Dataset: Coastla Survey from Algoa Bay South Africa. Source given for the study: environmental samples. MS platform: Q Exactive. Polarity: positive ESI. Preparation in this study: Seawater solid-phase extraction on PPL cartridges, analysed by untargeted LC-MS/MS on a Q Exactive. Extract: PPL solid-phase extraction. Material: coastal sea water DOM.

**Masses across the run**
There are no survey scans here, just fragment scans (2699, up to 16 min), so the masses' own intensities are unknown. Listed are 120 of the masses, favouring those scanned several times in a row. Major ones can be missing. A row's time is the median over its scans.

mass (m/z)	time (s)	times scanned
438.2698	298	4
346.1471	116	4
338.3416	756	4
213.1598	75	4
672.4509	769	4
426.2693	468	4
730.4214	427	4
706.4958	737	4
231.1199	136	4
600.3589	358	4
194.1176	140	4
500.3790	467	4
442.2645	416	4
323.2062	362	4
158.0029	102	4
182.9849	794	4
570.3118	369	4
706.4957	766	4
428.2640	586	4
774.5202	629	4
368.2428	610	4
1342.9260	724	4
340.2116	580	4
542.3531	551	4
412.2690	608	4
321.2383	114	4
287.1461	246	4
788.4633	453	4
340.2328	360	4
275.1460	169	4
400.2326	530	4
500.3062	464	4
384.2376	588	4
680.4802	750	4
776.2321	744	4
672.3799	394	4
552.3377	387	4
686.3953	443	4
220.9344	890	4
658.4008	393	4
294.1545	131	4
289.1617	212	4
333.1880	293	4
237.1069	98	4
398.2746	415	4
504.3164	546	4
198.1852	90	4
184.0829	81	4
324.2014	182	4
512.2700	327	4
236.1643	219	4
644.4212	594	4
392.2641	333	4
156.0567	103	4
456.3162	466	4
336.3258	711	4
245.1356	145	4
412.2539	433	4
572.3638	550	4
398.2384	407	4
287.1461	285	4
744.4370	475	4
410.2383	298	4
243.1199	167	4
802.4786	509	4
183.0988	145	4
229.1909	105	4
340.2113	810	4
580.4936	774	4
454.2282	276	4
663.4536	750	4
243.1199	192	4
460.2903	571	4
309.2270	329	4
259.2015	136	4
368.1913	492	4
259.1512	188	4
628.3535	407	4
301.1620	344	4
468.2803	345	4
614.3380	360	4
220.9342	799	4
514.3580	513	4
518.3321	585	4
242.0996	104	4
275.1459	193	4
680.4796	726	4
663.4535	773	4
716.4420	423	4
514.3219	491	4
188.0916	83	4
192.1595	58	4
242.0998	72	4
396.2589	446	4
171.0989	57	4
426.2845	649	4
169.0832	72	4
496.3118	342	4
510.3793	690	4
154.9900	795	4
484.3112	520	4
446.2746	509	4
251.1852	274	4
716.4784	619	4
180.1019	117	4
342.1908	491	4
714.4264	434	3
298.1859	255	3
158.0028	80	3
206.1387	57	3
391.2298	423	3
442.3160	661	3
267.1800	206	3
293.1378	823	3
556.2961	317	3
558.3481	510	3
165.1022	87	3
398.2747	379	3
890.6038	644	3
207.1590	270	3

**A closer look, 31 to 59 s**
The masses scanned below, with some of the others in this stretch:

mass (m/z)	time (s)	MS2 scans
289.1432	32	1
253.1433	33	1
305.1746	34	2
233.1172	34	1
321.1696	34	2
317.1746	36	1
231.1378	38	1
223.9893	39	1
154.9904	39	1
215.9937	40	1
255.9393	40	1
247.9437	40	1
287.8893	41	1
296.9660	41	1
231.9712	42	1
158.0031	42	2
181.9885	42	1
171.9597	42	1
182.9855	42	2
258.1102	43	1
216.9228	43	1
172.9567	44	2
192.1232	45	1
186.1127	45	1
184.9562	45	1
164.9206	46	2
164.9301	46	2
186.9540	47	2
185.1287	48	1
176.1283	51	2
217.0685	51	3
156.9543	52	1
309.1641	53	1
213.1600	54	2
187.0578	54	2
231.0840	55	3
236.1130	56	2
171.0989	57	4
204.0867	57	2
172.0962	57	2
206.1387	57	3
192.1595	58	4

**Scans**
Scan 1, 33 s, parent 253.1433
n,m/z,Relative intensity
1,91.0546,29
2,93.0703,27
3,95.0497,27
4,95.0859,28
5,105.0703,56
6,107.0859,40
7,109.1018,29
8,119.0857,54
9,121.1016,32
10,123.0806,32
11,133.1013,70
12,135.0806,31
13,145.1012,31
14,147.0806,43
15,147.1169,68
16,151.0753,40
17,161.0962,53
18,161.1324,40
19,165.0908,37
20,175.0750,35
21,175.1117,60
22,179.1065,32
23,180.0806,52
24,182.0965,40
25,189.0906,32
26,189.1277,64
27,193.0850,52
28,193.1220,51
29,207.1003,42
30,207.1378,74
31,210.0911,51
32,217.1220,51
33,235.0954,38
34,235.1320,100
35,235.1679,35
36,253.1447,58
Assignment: C14H21O4+; most likely C14H20O4 as [M+H]+. No structure assigned. (p = 0.89).
Peak assignments:
- 91.0546: C7H7+
- 93.0703: C7H9+
- 95.0497: C6H7O+
- 95.0859: C7H11+
- 105.0703: C8H9+
- 107.0859: C8H11+
- 109.1018: C8H13+
- 119.0857: C9H11+
- 121.1016: C9H13+
- 123.0806: C8H11O+
- 133.1013: C10H13+
- 135.0806: C9H11O+
- 145.1012: C11H13+
- 147.0806: C10H11O+
- 147.1169: C11H15+
- 151.0753: C9H11O2+
- 161.0962: C11H13O+ loss of C3H8O3
- 161.1324: C12H17+ loss of C2H4O4
- 165.0908: C10H13O2+ loss of C4H8O2
- 175.0750: C11H11O2+
- 175.1117: C12H15O+ loss of C2H6O3
- 179.1065: C11H15O2+ loss of C3H6O2
- 189.0906: C12H13O2+
- 189.1277: C13H17O+ loss of CH2O2 + H2O
- 193.1220: C12H17O2+ loss of C2H4O2
- 207.1378: C13H19O2+ loss of CH2O2
- 217.1220: C14H17O2+ loss of 2 H2O
- 253.1447: precursor

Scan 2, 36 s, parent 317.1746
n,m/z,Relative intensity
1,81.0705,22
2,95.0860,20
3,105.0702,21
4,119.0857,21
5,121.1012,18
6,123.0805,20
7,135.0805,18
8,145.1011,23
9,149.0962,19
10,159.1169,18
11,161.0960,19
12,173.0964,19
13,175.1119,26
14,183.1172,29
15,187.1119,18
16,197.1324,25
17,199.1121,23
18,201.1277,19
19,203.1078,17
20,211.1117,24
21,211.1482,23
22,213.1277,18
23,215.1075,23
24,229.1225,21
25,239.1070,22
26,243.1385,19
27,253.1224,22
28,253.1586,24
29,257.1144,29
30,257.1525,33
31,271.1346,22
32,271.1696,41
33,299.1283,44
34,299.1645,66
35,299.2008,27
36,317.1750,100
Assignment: C19H25O4+; most likely C19H24O4 as [M+H]+. No structure assigned. (p = 0.73).
Peak assignments:
- 81.0705: C6H9+
- 95.0860: C7H11+
- 105.0702: C8H9+
- 119.0857: C9H11+
- 121.1012: C9H13+
- 123.0805: C8H11O+
- 135.0805: C9H11O+
- 145.1011: C11H13+
- 149.0962: C10H13O+
- 159.1169: C12H15+
- 161.0960: C11H13O+
- 173.0964: C12H13O+
- 175.1119: C12H15O+
- 183.1172: C14H15+
- 187.1119: C13H15O+
- 197.1324: C15H17+
- 199.1121: C14H15O+
- 201.1277: C14H17O+
- 203.1078: C13H15O2+
- 211.1117: C15H15O+
- 211.1482: C16H19+
- 213.1277: C15H17O+
- 215.1075: C14H15O2+
- 229.1225: C15H17O2+ loss of C4H8O2
- 239.1070: C16H15O2+
- 243.1385: C16H19O2+ loss of C3H6O2
- 253.1224: C17H17O2+
- 253.1586: C18H21O+ loss of CH2O2 + H2O
- 271.1696: C18H23O2+ loss of CH2O2
- 299.1645: C19H23O3+ loss of H2O
- 317.1750: precursor

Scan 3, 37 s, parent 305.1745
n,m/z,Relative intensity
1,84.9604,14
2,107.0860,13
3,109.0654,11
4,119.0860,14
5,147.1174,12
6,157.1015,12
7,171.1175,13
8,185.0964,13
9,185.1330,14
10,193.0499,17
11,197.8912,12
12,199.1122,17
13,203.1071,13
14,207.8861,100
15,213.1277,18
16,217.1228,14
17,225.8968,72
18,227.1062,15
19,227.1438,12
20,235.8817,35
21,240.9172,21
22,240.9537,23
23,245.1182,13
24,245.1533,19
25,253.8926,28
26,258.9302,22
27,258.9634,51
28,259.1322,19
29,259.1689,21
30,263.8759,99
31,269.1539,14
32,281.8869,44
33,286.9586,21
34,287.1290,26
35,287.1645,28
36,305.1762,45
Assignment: The ion is C18H25O4+. A better scan would help confirm this. Some main peaks are unassigned, so the spectrum may be mixed.

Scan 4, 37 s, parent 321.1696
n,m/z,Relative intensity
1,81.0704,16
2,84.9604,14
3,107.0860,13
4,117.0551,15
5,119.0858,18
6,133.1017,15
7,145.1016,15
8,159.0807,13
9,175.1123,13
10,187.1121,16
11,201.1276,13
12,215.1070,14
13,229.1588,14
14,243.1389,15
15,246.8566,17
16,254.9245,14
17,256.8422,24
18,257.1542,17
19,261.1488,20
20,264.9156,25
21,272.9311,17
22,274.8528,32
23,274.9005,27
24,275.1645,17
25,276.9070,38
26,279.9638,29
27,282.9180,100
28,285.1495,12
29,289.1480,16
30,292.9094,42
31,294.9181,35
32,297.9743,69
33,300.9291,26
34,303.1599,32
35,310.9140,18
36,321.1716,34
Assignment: Tentative composition C18H25O5+. Some main peaks are unassigned, so the spectrum may be mixed.

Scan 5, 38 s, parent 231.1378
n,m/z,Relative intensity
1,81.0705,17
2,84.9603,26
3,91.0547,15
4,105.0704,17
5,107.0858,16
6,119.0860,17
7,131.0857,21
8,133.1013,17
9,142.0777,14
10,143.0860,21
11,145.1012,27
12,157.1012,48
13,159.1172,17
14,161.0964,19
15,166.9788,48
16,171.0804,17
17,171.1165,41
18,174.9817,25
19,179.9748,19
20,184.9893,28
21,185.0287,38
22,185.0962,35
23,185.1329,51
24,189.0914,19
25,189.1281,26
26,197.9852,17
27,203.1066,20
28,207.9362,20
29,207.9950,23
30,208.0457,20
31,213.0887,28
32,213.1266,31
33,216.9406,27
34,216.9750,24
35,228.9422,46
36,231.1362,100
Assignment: Precursor loses H2O to 213.1266, CH2O2 to 185.1329, C2H6O to 185.0962, C2H4O2 to 171.1165. By mass alone: 171.0804 C12H11O+, 159.1172 C12H15+, 157.1012 C12H13+, 145.1012 C11H13+, 143.0860 C11H11+, 133.1013 C10H13+, 131.0857 C10H11+, 119.0860 C9H11+, 107.0858 C8H11+, 105.0704 C8H9+, 91.0547 C7H7+. No confident formula. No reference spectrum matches.

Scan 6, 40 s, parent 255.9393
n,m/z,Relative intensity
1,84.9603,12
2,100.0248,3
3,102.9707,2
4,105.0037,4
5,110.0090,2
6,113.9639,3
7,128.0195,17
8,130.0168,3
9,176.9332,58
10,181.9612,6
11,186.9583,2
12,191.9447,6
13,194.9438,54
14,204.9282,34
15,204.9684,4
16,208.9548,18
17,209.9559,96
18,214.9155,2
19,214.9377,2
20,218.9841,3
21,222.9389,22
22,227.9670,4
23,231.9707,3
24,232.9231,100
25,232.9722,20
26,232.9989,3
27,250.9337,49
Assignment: Likely inorganic or metal-containing ion. (p = 0.80)

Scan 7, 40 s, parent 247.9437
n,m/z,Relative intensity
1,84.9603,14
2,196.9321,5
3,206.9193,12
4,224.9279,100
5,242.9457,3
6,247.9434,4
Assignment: Likely inorganic or metal-containing ion. (p = 0.80)

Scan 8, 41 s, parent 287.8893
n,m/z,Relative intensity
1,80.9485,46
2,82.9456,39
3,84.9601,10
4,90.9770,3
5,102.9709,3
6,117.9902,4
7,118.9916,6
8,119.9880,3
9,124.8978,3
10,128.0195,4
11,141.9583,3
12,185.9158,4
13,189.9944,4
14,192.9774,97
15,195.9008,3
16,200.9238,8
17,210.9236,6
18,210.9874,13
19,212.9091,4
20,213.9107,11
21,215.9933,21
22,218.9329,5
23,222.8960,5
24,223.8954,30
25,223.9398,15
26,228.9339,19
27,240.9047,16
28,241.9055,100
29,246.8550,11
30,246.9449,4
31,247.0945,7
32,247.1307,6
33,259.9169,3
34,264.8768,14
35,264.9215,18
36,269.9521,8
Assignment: Likely inorganic or metal-containing ion. (p = 0.65)

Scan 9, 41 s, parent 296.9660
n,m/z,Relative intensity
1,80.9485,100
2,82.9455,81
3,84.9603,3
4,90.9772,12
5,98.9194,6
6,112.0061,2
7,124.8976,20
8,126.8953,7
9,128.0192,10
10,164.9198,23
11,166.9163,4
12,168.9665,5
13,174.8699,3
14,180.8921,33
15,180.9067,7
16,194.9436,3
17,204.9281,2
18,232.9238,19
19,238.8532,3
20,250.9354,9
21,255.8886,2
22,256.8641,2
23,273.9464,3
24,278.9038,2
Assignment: Likely inorganic or metal-containing ion. (p = 0.80)

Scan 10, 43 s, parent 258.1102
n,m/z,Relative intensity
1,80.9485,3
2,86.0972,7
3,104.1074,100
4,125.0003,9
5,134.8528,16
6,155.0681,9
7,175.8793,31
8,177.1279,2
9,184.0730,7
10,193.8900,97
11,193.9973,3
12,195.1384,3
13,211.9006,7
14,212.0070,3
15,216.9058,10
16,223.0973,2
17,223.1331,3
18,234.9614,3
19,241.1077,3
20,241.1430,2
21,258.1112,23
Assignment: The ion is C8H21NO6P+. Some main peaks are unassigned, so the spectrum may be mixed.

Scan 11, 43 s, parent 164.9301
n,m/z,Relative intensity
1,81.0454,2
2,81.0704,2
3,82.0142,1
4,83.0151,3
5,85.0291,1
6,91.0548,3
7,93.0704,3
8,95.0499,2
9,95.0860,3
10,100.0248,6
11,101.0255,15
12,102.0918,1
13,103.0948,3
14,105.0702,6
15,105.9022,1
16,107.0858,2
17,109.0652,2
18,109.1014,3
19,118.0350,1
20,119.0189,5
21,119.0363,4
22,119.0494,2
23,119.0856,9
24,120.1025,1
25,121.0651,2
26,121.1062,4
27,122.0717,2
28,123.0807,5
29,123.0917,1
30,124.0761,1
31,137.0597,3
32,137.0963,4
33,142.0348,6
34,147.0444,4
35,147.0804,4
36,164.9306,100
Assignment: No confident formula. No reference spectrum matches.

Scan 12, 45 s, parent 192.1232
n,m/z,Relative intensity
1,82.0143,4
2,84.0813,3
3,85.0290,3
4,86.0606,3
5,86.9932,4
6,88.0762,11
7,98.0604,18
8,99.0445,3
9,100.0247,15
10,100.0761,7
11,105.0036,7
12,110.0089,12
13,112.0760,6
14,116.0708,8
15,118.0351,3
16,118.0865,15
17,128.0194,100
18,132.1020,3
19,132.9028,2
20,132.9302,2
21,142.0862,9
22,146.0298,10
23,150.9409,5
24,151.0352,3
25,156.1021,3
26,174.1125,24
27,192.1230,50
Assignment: Tentative composition C8H18NO4+. Some main peaks are unassigned, so the spectrum may be mixed.

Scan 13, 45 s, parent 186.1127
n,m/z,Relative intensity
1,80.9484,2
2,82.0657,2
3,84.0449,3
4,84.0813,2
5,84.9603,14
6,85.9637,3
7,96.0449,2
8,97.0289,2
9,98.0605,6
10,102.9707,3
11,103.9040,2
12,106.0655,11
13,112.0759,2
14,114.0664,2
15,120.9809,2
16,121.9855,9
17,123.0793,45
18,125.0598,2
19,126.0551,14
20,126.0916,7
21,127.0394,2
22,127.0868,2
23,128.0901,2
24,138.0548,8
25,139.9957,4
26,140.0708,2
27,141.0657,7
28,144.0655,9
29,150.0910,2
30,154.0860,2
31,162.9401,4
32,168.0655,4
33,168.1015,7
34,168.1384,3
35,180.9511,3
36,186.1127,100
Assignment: Tentative composition C9H16NO3+.

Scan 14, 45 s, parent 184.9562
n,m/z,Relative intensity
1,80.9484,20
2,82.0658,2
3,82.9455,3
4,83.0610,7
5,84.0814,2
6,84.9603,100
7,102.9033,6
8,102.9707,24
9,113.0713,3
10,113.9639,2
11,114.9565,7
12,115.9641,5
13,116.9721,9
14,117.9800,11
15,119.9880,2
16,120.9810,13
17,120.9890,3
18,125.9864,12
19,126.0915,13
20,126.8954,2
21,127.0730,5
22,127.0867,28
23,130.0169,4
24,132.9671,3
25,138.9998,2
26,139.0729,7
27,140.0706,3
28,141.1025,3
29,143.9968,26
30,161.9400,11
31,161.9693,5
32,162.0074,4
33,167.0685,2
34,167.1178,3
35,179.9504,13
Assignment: Likely inorganic or metal-containing ion. (p = 0.80)

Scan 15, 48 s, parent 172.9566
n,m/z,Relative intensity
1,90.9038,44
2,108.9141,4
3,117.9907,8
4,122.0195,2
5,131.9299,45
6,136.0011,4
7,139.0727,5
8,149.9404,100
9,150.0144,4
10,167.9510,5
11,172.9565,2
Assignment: Likely inorganic or metal-containing ion. (p = 0.80)

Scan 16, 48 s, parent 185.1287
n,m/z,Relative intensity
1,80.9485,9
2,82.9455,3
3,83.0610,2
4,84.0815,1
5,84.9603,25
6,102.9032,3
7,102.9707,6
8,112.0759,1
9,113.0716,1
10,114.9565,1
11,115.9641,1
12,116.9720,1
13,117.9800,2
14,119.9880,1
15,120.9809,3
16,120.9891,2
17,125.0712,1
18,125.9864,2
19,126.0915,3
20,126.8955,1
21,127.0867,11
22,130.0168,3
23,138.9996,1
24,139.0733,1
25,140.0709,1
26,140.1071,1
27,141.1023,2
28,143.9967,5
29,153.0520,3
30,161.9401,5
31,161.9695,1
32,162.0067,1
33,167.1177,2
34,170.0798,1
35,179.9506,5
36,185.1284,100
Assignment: Tentative composition C9H17N2O2+. This spectrum alone may not be enough to confirm it.

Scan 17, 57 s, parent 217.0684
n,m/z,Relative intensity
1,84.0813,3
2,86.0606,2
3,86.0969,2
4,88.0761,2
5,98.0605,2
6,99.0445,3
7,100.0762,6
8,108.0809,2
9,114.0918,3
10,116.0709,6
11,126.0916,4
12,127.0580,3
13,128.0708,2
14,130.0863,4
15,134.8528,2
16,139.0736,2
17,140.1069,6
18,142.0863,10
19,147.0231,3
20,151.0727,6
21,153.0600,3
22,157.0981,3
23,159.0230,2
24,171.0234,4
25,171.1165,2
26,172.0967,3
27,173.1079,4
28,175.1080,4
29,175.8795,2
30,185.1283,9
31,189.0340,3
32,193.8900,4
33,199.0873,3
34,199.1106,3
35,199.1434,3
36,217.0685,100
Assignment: By mass alone: 98.0605 C5H8NO+, 86.0606 C4H8NO+. No confident formula. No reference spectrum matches.

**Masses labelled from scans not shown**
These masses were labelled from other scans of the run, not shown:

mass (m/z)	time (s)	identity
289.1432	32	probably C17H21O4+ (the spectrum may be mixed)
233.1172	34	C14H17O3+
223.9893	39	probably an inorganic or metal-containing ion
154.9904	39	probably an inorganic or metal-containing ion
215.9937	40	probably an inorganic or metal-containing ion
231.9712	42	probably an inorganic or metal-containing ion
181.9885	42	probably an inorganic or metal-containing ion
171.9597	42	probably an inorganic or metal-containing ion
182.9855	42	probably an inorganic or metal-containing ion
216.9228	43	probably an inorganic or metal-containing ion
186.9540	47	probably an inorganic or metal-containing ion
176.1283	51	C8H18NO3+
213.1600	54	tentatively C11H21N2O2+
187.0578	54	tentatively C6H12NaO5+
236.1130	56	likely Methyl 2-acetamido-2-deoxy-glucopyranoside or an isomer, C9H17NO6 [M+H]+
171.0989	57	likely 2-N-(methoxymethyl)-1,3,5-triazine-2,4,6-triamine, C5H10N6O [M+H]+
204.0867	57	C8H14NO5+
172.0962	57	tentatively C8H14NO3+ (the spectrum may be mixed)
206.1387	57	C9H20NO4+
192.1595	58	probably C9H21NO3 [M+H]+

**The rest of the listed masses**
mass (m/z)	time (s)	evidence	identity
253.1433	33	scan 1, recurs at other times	probably C14H20O4 [M+H]+ (perhaps background, or a peak's tail)
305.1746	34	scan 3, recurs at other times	probably C18H25O4+ (the spectrum may be mixed) (perhaps background, or a peak's tail)
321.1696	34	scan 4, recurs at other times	tentatively C18H25O5+ (the spectrum may be mixed) (perhaps background, or a peak's tail)
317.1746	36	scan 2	probably C19H24O4 [M+H]+
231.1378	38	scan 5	unlabelled
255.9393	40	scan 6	probably an inorganic or metal-containing ion
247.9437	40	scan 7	probably an inorganic or metal-containing ion
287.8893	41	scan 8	probably an inorganic or metal-containing ion
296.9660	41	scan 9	probably an inorganic or metal-containing ion
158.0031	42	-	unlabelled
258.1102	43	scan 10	probably C8H21NO6P+ (the spectrum may be mixed)
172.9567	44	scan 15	probably an inorganic or metal-containing ion
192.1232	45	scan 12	tentatively C8H18NO4+ (the spectrum may be mixed)
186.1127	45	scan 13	tentatively C9H16NO3+
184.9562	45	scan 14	probably an inorganic or metal-containing ion
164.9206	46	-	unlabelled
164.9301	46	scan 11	unlabelled
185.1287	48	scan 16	tentatively C9H17N2O2+
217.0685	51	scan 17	unlabelled
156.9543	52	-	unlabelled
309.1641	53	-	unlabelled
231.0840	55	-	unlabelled